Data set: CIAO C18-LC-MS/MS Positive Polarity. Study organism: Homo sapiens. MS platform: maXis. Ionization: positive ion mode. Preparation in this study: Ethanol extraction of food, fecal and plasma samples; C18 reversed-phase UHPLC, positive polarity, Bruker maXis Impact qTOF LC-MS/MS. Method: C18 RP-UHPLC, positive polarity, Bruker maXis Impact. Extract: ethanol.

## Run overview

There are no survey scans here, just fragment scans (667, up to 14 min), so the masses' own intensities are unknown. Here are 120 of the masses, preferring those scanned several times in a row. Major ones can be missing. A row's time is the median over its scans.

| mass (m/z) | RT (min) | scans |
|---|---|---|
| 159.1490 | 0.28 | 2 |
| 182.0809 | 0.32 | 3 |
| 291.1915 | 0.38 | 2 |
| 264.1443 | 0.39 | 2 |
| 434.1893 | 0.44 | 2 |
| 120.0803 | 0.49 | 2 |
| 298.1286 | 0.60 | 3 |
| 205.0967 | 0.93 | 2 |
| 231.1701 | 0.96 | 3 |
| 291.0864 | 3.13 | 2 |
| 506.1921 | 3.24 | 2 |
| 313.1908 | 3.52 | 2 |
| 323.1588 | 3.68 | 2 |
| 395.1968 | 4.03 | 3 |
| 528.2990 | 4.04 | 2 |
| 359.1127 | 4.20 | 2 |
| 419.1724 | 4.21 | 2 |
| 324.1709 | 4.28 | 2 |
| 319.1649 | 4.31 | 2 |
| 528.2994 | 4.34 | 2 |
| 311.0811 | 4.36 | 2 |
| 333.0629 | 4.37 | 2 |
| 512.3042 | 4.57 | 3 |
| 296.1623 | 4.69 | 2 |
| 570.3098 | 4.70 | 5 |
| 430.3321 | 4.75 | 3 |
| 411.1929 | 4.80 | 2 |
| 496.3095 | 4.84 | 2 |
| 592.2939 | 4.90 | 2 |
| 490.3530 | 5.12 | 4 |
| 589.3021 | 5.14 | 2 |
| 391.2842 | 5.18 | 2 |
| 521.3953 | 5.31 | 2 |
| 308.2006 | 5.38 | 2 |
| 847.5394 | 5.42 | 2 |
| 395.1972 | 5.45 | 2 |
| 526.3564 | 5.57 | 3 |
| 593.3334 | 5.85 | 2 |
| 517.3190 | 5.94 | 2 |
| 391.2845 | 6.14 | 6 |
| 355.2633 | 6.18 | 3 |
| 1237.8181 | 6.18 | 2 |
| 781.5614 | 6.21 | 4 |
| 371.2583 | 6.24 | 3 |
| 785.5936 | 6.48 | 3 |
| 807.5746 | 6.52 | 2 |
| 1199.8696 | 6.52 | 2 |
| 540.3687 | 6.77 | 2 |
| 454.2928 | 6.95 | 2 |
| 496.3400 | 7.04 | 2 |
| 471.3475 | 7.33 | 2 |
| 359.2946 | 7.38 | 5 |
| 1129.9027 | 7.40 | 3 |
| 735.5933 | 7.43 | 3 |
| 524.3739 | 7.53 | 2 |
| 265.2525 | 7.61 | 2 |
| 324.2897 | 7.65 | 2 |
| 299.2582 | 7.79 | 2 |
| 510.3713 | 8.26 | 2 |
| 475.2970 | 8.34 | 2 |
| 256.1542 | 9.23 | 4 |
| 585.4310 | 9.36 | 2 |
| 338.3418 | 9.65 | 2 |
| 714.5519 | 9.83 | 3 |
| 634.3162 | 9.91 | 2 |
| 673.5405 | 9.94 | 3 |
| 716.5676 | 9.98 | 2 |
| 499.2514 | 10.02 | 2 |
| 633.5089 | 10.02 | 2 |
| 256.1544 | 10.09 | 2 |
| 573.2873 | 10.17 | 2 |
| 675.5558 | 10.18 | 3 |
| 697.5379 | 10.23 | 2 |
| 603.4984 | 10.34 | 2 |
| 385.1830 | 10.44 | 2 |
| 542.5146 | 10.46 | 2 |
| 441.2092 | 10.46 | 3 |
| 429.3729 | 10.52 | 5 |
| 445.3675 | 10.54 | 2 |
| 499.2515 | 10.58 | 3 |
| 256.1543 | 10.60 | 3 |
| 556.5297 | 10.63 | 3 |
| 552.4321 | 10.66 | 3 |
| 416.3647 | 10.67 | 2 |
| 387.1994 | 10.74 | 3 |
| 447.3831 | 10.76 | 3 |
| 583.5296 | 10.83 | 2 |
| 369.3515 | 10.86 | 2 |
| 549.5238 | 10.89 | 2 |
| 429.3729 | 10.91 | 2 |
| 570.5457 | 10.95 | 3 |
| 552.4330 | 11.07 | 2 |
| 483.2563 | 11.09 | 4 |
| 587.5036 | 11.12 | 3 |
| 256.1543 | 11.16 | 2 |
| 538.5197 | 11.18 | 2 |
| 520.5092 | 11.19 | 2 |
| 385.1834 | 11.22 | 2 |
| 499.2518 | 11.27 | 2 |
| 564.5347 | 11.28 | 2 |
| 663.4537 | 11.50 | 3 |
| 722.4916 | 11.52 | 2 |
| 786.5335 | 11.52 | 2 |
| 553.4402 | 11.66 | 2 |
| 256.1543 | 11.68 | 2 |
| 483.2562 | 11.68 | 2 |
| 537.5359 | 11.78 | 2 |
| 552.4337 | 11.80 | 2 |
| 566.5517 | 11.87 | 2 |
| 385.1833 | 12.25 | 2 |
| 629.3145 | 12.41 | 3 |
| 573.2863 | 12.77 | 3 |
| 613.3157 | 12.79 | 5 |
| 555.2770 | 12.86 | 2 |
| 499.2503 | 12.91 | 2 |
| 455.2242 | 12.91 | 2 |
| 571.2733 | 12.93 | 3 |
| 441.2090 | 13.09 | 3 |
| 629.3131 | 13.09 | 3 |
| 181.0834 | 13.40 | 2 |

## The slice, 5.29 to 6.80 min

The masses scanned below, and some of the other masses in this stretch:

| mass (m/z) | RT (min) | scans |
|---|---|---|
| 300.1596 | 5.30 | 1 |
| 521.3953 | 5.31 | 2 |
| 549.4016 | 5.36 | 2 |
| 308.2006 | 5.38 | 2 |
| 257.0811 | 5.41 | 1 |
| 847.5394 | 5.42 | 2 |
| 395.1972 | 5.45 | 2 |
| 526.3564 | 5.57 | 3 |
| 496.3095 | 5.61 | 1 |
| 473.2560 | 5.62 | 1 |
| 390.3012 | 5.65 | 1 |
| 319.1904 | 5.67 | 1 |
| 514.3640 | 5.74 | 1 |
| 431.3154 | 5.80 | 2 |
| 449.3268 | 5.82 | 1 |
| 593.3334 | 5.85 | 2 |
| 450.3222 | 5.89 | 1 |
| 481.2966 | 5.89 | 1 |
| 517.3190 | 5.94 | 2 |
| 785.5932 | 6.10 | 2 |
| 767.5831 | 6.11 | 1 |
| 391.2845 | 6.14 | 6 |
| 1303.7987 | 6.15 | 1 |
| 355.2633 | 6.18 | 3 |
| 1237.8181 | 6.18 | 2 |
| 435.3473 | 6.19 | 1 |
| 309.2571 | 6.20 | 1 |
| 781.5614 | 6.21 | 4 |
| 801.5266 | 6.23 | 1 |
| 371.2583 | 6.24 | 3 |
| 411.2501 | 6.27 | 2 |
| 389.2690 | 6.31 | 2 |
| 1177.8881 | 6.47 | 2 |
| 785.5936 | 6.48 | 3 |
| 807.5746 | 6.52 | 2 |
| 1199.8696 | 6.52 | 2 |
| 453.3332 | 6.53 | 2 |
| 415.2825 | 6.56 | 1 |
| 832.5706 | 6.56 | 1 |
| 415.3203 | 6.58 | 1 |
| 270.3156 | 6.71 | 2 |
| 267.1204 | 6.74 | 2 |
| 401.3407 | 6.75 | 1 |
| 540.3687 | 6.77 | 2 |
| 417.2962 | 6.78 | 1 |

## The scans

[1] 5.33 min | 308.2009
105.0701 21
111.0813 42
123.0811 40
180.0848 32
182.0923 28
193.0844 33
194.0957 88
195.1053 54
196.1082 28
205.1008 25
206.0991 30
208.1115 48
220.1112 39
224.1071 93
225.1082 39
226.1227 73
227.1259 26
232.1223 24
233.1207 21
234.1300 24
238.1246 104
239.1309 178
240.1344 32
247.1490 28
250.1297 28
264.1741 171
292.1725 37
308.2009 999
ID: Best ion formula, uncertain: C21H26NO+. This scan alone may not settle the call.

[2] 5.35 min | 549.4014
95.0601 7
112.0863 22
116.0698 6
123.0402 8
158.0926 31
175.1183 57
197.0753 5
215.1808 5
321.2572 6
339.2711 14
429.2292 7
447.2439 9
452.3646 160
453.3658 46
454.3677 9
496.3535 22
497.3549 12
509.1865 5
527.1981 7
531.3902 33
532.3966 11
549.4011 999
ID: The ion is C30H53N4O5+.

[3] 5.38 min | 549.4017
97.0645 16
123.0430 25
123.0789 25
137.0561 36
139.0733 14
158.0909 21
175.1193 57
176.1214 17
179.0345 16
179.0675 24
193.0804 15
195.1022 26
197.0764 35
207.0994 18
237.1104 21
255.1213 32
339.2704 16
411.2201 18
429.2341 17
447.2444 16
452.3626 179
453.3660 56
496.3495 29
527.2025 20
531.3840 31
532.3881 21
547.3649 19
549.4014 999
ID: [M+H]+ of C30H52N4O5; probably Arg-DCA, CC(CCC(=O)NC(CCCNC(=N)N)C(=O)O)C1CCC2C3CCC4CC(O)CCC4(C)C3CC(O)C12C or a near isomer. Likely class: Steroids and steroid derivatives. This scan alone may not settle the call.
Peaks: 549.4014: C30H53N4O5+ (precursor) | 452.3626: C29H46N3O+ | 255.1213: C13H19O5+ | 237.1104: C11H15N3O3+• | 193.0804: C6H13N2O5+ | 179.0675: C8H9N3O2+• | 175.1193: C6H15N4O2+ | 97.0645: C6H9O+

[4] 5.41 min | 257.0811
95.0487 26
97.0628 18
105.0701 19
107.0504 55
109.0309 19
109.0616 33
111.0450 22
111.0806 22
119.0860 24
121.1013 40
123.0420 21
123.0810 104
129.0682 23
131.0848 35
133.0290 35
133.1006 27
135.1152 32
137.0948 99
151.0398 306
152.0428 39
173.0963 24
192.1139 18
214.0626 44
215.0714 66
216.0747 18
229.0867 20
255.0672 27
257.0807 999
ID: Best ion formula, uncertain: C15H13O4+. May be an in-source fragment.

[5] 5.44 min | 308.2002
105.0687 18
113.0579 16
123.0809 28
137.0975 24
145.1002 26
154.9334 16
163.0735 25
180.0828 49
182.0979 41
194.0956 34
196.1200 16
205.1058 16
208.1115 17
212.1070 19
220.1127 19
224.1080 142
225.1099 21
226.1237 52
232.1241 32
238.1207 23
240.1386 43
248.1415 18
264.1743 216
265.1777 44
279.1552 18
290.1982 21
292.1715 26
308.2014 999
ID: Best ion formula, uncertain: C21H26NO+. This scan alone may not settle the call.

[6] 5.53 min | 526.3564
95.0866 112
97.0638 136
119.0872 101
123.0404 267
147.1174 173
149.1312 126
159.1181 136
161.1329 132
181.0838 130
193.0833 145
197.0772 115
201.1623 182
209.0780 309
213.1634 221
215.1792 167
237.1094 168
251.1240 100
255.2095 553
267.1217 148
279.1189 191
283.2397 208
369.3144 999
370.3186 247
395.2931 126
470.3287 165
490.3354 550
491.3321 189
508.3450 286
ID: Ion C29H52NO5S+, likely [M+H]+ of C29H51NO5S; structure open. Likely class: Steroids and steroid derivatives. This scan alone may not settle the call.
Peaks: 508.3450: C29H50NO4S+ (H2O lost) | 490.3354: C29H48NO3S+ (2 H2O lost) | 470.3287: C26H48NO4S+ (C3H4O lost) | 395.2931: C27H39O2+ | 369.3144: C26H41O+ | 279.1189: C19H19S+ | 267.1217: C14H19O5+ | 255.2095: C19H27+ | 215.1792: C16H23+ | 213.1634: C16H21+ | 201.1623: C15H21+ | 161.1329: C12H17+ | 149.1312: C11H17+ | 97.0638: C6H9O+

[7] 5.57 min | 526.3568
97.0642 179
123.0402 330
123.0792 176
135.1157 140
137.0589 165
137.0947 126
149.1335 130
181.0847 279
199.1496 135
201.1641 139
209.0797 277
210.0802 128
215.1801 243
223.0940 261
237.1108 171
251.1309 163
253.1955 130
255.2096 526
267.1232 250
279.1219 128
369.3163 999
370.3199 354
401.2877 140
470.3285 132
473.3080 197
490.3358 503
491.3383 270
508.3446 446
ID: Best ion formula, uncertain: C29H52NO5S+.
Candidates for C29H51NO5S [M+H]+, with the chance of each: CCC1C(O)C2C3CCC(C(C)CCC(=O)NS(=O)(=O)C(C)C)C3(C)CCC2C2(C)CCC(O)CC12 (10%) | not listed (90%)
Peaks: 508.3446: C29H50NO4S+ (H2O lost) | 473.3080: C29H45O3S+ (2 H2O + NH3 lost) | 470.3285: C26H48NO4S+ (C3H4O lost) | 401.2877: C26H41OS+ | 369.3163: C23H45OS+ (C6H7NO4 lost) | 279.1219: C15H19O5+ | 255.2096: C19H27+ | 251.1309: C11H23O4S+ | 237.1108: C13H17O4+ | 201.1641: C15H21+ | 181.0847: C10H13O3+ | 137.0947: C9H13O+ | 135.1157: C10H15+ | 97.0642: C6H9O+

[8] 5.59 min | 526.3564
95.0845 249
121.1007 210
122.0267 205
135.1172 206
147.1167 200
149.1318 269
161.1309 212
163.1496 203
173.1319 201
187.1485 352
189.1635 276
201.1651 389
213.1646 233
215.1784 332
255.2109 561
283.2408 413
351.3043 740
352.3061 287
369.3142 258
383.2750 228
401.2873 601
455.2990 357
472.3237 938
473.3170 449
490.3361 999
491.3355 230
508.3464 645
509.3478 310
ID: Ion C29H52NO5S+, likely [M+H]+ of C29H51NO5S; structure open.
Peaks: 472.3237: C29H46NO2S+ (3 H2O lost) | 401.2873: C26H41OS+ | 383.2750: C26H39S+ | 369.3142: C26H41O+ | 351.3043: C26H39+ | 283.2408: C21H31+ | 255.2109: C19H27+ | 215.1784: C16H23+ | 189.1635: C14H21+ | 187.1485: C14H19+ | 173.1319: C13H17+ | 149.1318: C11H17+ | 147.1167: C11H15+ | 135.1172: C10H15+ | 122.0267: C3H8NO2S+ | 95.0845: C7H11+

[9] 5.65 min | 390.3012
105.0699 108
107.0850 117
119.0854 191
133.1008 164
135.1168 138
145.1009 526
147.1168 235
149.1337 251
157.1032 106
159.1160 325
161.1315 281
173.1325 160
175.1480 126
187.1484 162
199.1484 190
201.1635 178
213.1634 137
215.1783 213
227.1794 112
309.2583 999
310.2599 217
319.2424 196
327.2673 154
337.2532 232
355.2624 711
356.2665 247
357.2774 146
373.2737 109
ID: The ion is C24H40NO3+. Likely class: Steroids and steroid derivatives.
Candidates, with the chance of each: CC(CCC(=O)O)C1CCC2C3=CCC4CCCCC4(C)C3CC(=O)C21C as [M+NH4]+ (in silico) (7%) | CC(CCC(=O)O)C1CCC2C3CCC4CC(N)CCC4(C)C3CC(=O)C12C as [M+H]+ (in silico) (3%) | not listed (90%)
Peaks: 373.2737: C24H37O3+ (NH3 lost) | 355.2624: C24H35O2+ (H2O + NH3 lost) | 327.2673: C23H35O+ (CH5NO2 lost) | 319.2424: C24H31+ | 227.1794: C17H23+ (C7H17NO3 lost) | 215.1783: C16H23+ (C8H17NO3 lost) | 213.1634: C16H21+ (C8H19NO3 lost) | 201.1635: C15H21+ (C9H19NO3 lost) | 199.1484: C15H19+ (C9H21NO3 lost) | 187.1484: C14H19+ | 175.1480: C13H19+ | 173.1325: C13H17+ | 161.1315: C12H17+ | 159.1160: C12H15+ | 147.1168: C11H15+ | 145.1009: C11H13+ | 135.1168: C10H15+ | 133.1008: C10H13+ | 119.0854: C9H11+ | 107.0850: C8H11+ | 105.0699: C8H9+

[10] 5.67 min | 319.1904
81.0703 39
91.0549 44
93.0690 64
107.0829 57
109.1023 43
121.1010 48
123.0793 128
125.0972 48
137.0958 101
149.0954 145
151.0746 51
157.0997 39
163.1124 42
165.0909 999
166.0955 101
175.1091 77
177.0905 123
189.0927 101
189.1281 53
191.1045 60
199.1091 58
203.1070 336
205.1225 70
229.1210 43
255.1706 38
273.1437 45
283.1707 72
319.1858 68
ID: Ion C19H27O4+, likely [M+H]+ of C19H26O4; structure open.
Candidates for C19H26O4 [M+H]+, with the chance of each: Cc1c(C)c2c(c(C)c1O)C=CC(C)(CCCC(C)C(=O)O)O2 (in silico) (12%) | not listed (88%)
Peaks: 319.1858: C19H27O4+ (precursor) | 229.1210: C15H17O2+ (C4H10O2 lost) | 205.1225: C13H17O2+ (C6H10O2 lost) | 203.1070: C13H15O2+ (C6H12O2 lost) | 177.0905: C11H13O2+ (C8H14O2 lost) | 165.0909: C10H13O2+ (C9H14O2 lost) | 151.0746: C9H11O2+ (C10H16O2 lost) | 149.0954: C10H13O+ (C9H14O3 lost) | 137.0958: C9H13O+ (C10H14O3 lost) | 93.0690: C7H9+ | 91.0549: C7H7+

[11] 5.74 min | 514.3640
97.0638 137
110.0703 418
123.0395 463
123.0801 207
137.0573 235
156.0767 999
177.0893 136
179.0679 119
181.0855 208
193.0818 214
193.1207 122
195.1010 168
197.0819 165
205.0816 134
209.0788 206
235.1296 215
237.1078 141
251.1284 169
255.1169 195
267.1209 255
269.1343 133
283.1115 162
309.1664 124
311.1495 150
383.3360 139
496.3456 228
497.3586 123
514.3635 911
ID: Best ion formula, uncertain: C30H48N3O4+.
Peaks: 514.3635: C30H48N3O4+ (precursor) | 497.3586: C30H47N3O3+• | 311.1495: C19H21NO3+• | 309.1664: C15H23N3O4+• | 267.1209: C12H17N3O4+• | 255.1169: C20H15+ | 195.1010: C11H15O3+ | 193.1207: C10H15N3O+• | 181.0855: C10H13O3+ | 179.0679: C8H9N3O2+• | 177.0893: C9H11N3O+• | 156.0767: C6H10N3O2+ | 110.0703: C5H8N3+ | 97.0638: C6H9O+

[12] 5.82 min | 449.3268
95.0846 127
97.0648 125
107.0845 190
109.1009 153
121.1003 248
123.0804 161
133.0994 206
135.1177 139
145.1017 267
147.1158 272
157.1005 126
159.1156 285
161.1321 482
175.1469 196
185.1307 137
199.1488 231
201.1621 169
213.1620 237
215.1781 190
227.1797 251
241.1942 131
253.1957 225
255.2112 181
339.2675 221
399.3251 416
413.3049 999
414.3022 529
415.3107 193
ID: [M+H-H2O]+ of C27H46O6; probably CC(CCCC(CO)C(=O)O)C1CCC2C3C(O)CC4CC(O)CCC4(C)C3CC(O)C12C or a near isomer. Likely class: Steroids and steroid derivatives.
Peaks: 413.3049: C27H41O3+ (2 H2O lost) | 339.2675: C24H35O+ | 241.1942: C18H25+ | 227.1797: C17H23+ | 215.1781: C16H23+ | 175.1469: C13H19+ | 161.1321: C12H17+ | 159.1156: C12H15+ | 157.1005: C12H13+ | 147.1158: C11H15+ | 145.1017: C11H13+ | 109.1009: C8H13+ | 107.0845: C8H11+ | 97.0648: C6H9O+ | 95.0846: C7H11+

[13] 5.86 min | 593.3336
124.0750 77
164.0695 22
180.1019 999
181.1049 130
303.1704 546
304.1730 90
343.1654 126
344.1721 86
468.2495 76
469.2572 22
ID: Tentatively Urobilinogen, CCC1=C(C)C(Cc2[nH]c(Cc3[nH]c(CC4NC(=O)C(C)=C4CC)c(C)c3CCC(=O)O)c(CCC(=O)O)c2C)NC1=O (C33H44N4O6, [M+H]+). Likely class: Tetrapyrroles and derivatives.
Candidates for C33H44N4O6 [M+H]+, with the chance of each: Urobilinogen, CCC1=C(C)C(Cc2[nH]c(Cc3[nH]c(CC4NC(=O)C(C)=C4CC)c(C)c3CCC(=O)O)c(CCC(=O)O)c2C)NC1=O (69%) | CCC1=C(C)C(Cc2[nH]c(Cc3[nH]c(CC4NC(=O)C(CC)=C4C)c(C)c3CCC(=O)O)c(CCC(=O)O)c2C)NC1=O (6%) | not listed (25%)
Peaks: 343.1654: C19H23N2O4+ | 303.1704: C17H23N2O3+ | 180.1019: C10H14NO2+ | 124.0750: C7H10NO+

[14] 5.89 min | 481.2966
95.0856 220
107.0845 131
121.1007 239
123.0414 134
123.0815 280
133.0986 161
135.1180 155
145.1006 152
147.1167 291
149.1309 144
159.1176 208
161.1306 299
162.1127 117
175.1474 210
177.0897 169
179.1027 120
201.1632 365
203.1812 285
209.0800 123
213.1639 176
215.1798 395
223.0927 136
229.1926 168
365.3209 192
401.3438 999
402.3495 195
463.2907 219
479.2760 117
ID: Best ion formula, uncertain: C27H45O5S+. This scan alone may not settle the call.

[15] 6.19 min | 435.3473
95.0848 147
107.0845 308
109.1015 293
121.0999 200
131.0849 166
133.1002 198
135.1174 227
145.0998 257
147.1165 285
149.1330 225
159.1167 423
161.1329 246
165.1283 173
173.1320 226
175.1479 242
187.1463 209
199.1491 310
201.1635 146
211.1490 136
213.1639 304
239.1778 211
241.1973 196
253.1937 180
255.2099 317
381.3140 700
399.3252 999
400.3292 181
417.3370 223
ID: [M+H-H2O]+ of C27H48O5; probably Latimerol, CC(CCCC(CO)CO)C1CCC2C3C(O)CC4CC(O)CCC4(C)C3CC(O)C12C or a near isomer. Likely class: Steroids and steroid derivatives.
Peaks: 399.3252: C27H43O2+ (2 H2O lost) | 381.3140: C27H41O+ (3 H2O lost) | 239.1778: C18H23+ | 213.1639: C16H21+ | 201.1635: C15H21+ | 175.1479: C13H19+ | 173.1320: C13H17+ | 161.1329: C12H17+ | 159.1167: C12H15+ | 149.1330: C11H17+ | 147.1165: C11H15+ | 145.0998: C11H13+ | 135.1174: C10H15+ | 133.1002: C10H13+ | 131.0849: C10H11+ | 109.1015: C8H13+ | 107.0845: C8H11+ | 95.0848: C7H11+

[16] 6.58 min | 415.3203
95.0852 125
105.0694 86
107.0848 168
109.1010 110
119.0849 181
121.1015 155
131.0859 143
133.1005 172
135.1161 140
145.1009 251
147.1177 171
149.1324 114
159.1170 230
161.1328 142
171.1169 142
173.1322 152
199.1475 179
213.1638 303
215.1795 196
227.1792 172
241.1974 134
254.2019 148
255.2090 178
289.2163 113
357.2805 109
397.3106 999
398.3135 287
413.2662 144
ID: The ion is C27H43O3+.
Peaks: 397.3106: C27H41O2+ (H2O lost) | 289.2163: C19H29O2+ (C8H14O lost) | 255.2090: C19H27+ (C8H16O3 lost) | 254.2019: C19H26+• | 227.1792: C17H23+ (C10H20O3 lost) | 215.1795: C16H23+ | 213.1638: C16H21+ | 199.1475: C15H19+ | 173.1322: C13H17+ | 171.1169: C13H15+ | 161.1328: C12H17+ | 159.1170: C12H15+ | 149.1324: C11H17+ | 145.1009: C11H13+ | 135.1161: C10H15+ | 133.1005: C10H13+ | 131.0859: C10H11+ | 119.0849: C9H11+ | 109.1010: C8H13+ | 107.0848: C8H11+ | 105.0694: C8H9+ | 95.0852: C7H11+

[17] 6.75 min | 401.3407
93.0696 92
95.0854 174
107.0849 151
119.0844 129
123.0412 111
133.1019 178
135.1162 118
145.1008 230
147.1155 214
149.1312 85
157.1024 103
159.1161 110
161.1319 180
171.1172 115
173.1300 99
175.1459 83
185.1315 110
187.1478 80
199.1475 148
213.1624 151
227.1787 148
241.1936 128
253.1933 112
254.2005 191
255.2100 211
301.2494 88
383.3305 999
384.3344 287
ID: The ion is C27H45O2+.
Peaks: 383.3305: C27H43O+ (H2O lost) | 255.2100: C19H27+ (C8H18O2 lost) | 241.1936: C18H25+ (C9H20O2 lost) | 227.1787: C17H23+ (C10H22O2 lost) | 213.1624: C16H21+ (C11H24O2 lost) | 199.1475: C15H19+ | 187.1478: C14H19+ | 185.1315: C14H17+ | 171.1172: C13H15+ | 161.1319: C12H17+ | 159.1161: C12H15+ | 149.1312: C11H17+ | 147.1155: C11H15+ | 145.1008: C11H13+ | 135.1162: C10H15+ | 119.0844: C9H11+ | 107.0849: C8H11+ | 95.0854: C7H11+ | 93.0696: C7H9+

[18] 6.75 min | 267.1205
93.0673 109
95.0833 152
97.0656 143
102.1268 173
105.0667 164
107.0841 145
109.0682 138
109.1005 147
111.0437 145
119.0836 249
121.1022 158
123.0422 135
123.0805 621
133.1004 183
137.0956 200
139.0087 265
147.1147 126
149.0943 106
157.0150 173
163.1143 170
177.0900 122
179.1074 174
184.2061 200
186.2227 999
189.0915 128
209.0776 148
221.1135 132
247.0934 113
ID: Mass differences fit CH2O2 to 221.1135, C6H10O5 to 105.0667. Small ions: 137.0956 C9H13O+, 133.1004 C10H13+, 111.0437 C6H7O2+, 109.1005 C8H13+, 102.1268 C6H16N+.

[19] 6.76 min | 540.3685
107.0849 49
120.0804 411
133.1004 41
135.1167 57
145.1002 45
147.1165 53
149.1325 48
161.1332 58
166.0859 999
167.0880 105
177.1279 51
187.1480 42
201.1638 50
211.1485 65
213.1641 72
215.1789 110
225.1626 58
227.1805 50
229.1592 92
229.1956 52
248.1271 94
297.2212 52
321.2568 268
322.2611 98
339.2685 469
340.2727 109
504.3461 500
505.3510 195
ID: [M+H]+ of C33H49NO5, probably Phe-DCA, CC(CCC(=O)NC(Cc1ccccc1)C(=O)O)C1CCC2C3CCC4CC(O)CCC4(C)C3CC(O)C12C. Likely class: Steroids and steroid derivatives.
Candidates for C33H49NO5 [M+H]+, with the chance of each: Phe-DCA, CC(CCC(=O)NC(Cc1ccccc1)C(=O)O)C1CCC2C3CCC4CC(O)CCC4(C)C3CC(O)C12C (73%) | Phenylalanine conjugated chenodeoxycholic acid, CC(CCC(=O)NC(Cc1ccccc1)C(=O)O)C1CCC2C3C(O)CC4CC(O)CCC4(C)C3CCC12C (4%) | not listed (23%)
Peaks: 504.3461: C33H46NO3+ (2 H2O lost) | 339.2685: C24H35O+ | 321.2568: C24H33+ | 297.2212: C21H29O+ | 248.1271: C14H18NO3+ (*C(C)CCC(=O)NC(Cc1ccccc1)C(=O)O) | 225.1626: C17H21+ | 215.1789: C16H23+ | 213.1641: C16H21+ | 211.1485: C16H19+ | 201.1638: C15H21+ | 187.1480: C14H19+ | 177.1279: C12H17O+ | 166.0859: C9H12NO2+ (*NC(Cc1ccccc1)C(=O)O) | 149.1325: C11H17+ | 147.1165: C11H15+ | 145.1002: C11H13+ | 135.1167: C10H15+ | 133.1004: C10H13+ | 120.0804: C8H10N+ phenylalanine immonium | 107.0849: C8H11+

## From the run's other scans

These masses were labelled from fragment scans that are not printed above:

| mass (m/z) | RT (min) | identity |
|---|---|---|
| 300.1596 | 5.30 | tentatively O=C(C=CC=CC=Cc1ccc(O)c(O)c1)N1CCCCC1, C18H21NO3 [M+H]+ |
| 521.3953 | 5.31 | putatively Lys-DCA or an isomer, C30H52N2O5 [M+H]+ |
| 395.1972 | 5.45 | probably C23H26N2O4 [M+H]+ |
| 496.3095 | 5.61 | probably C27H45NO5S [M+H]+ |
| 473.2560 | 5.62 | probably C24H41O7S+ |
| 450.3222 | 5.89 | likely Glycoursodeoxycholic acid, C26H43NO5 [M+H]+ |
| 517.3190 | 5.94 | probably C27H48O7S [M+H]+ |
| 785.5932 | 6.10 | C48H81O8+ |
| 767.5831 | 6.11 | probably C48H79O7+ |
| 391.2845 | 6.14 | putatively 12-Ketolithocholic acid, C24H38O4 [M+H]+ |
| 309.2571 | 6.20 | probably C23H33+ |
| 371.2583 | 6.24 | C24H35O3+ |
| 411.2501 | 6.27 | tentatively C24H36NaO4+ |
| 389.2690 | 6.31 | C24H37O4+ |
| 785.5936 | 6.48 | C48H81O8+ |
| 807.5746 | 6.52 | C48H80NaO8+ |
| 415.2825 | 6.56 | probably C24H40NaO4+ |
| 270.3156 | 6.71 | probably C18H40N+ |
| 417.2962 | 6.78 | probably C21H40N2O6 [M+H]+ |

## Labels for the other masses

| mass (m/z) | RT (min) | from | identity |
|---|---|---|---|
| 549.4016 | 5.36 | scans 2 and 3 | likely Arg-DCA or an isomer, C30H52N4O5 [M+H]+ |
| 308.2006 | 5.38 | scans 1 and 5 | tentatively C21H26NO+ |
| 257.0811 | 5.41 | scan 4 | tentatively C15H13O4+ |
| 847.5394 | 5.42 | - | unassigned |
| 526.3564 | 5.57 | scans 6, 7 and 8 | probably C29H51NO5S [M+H]+ |
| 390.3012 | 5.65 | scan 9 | C24H40NO3+ |
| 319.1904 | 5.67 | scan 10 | probably C19H26O4 [M+H]+ |
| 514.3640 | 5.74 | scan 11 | tentatively C30H48N3O4+ |
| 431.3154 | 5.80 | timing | probably [M+H-2H2O]+ of the molecule that gives 449.3268 (C27H46O6) |
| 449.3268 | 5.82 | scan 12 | likely CC(CCCC(CO)C(=O)O)C1CCC2C3C(O)CC4CC(O)CCC4(C)C3CC(O)C12C or an isomer, C27H46O6 [M+H-H2O]+ |
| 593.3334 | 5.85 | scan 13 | tentatively Urobilinogen, C33H44N4O6 [M+H]+ |
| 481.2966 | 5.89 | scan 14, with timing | probably [M+H-2H2O]+ of the molecule that gives 517.3190 (C27H48O7S) |
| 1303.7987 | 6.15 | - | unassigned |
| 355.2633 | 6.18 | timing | probably [M+H-2H2O]+ of the molecule that gives 391.2845 (putatively 12-Ketolithocholic acid) |
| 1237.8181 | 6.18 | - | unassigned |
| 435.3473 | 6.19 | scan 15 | likely Latimerol or an isomer, C27H48O5 [M+H-H2O]+ |
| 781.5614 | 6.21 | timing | probably [2M+H]+ of the molecule that gives 391.2845 (putatively 12-Ketolithocholic acid) |
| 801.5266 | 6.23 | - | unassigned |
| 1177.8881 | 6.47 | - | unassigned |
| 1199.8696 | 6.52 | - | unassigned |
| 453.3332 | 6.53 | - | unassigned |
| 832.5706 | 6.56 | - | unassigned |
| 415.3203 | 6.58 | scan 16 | C27H43O3+ |
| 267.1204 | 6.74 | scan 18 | unassigned |
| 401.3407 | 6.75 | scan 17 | C27H45O2+ |
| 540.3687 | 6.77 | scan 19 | likely Phe-DCA, C33H49NO5 [M+H]+ |

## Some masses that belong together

- At 5.82 min, 2 masses probably come from one molecule, likely CC(CCCC(CO)C(=O)O)C1CCC2C3C(O)CC4CC(O)CCC4(C)C3CC(O)C12C or an isomer (C27H46O6): 449.3268 [M+H-H2O]+ and 431.3154 [M+H-2H2O]+.
- At 5.94 min, 2 masses probably come from one molecule, C27H48O7S: 517.3190 [M+H]+ and 481.2966 [M+H-2H2O]+.
- At 6.14 min, 3 masses probably come from one molecule, putatively 12-Ketolithocholic acid (C24H38O4): 391.2845 [M+H]+, 355.2633 [M+H-2H2O]+ and 781.5614 [2M+H]+.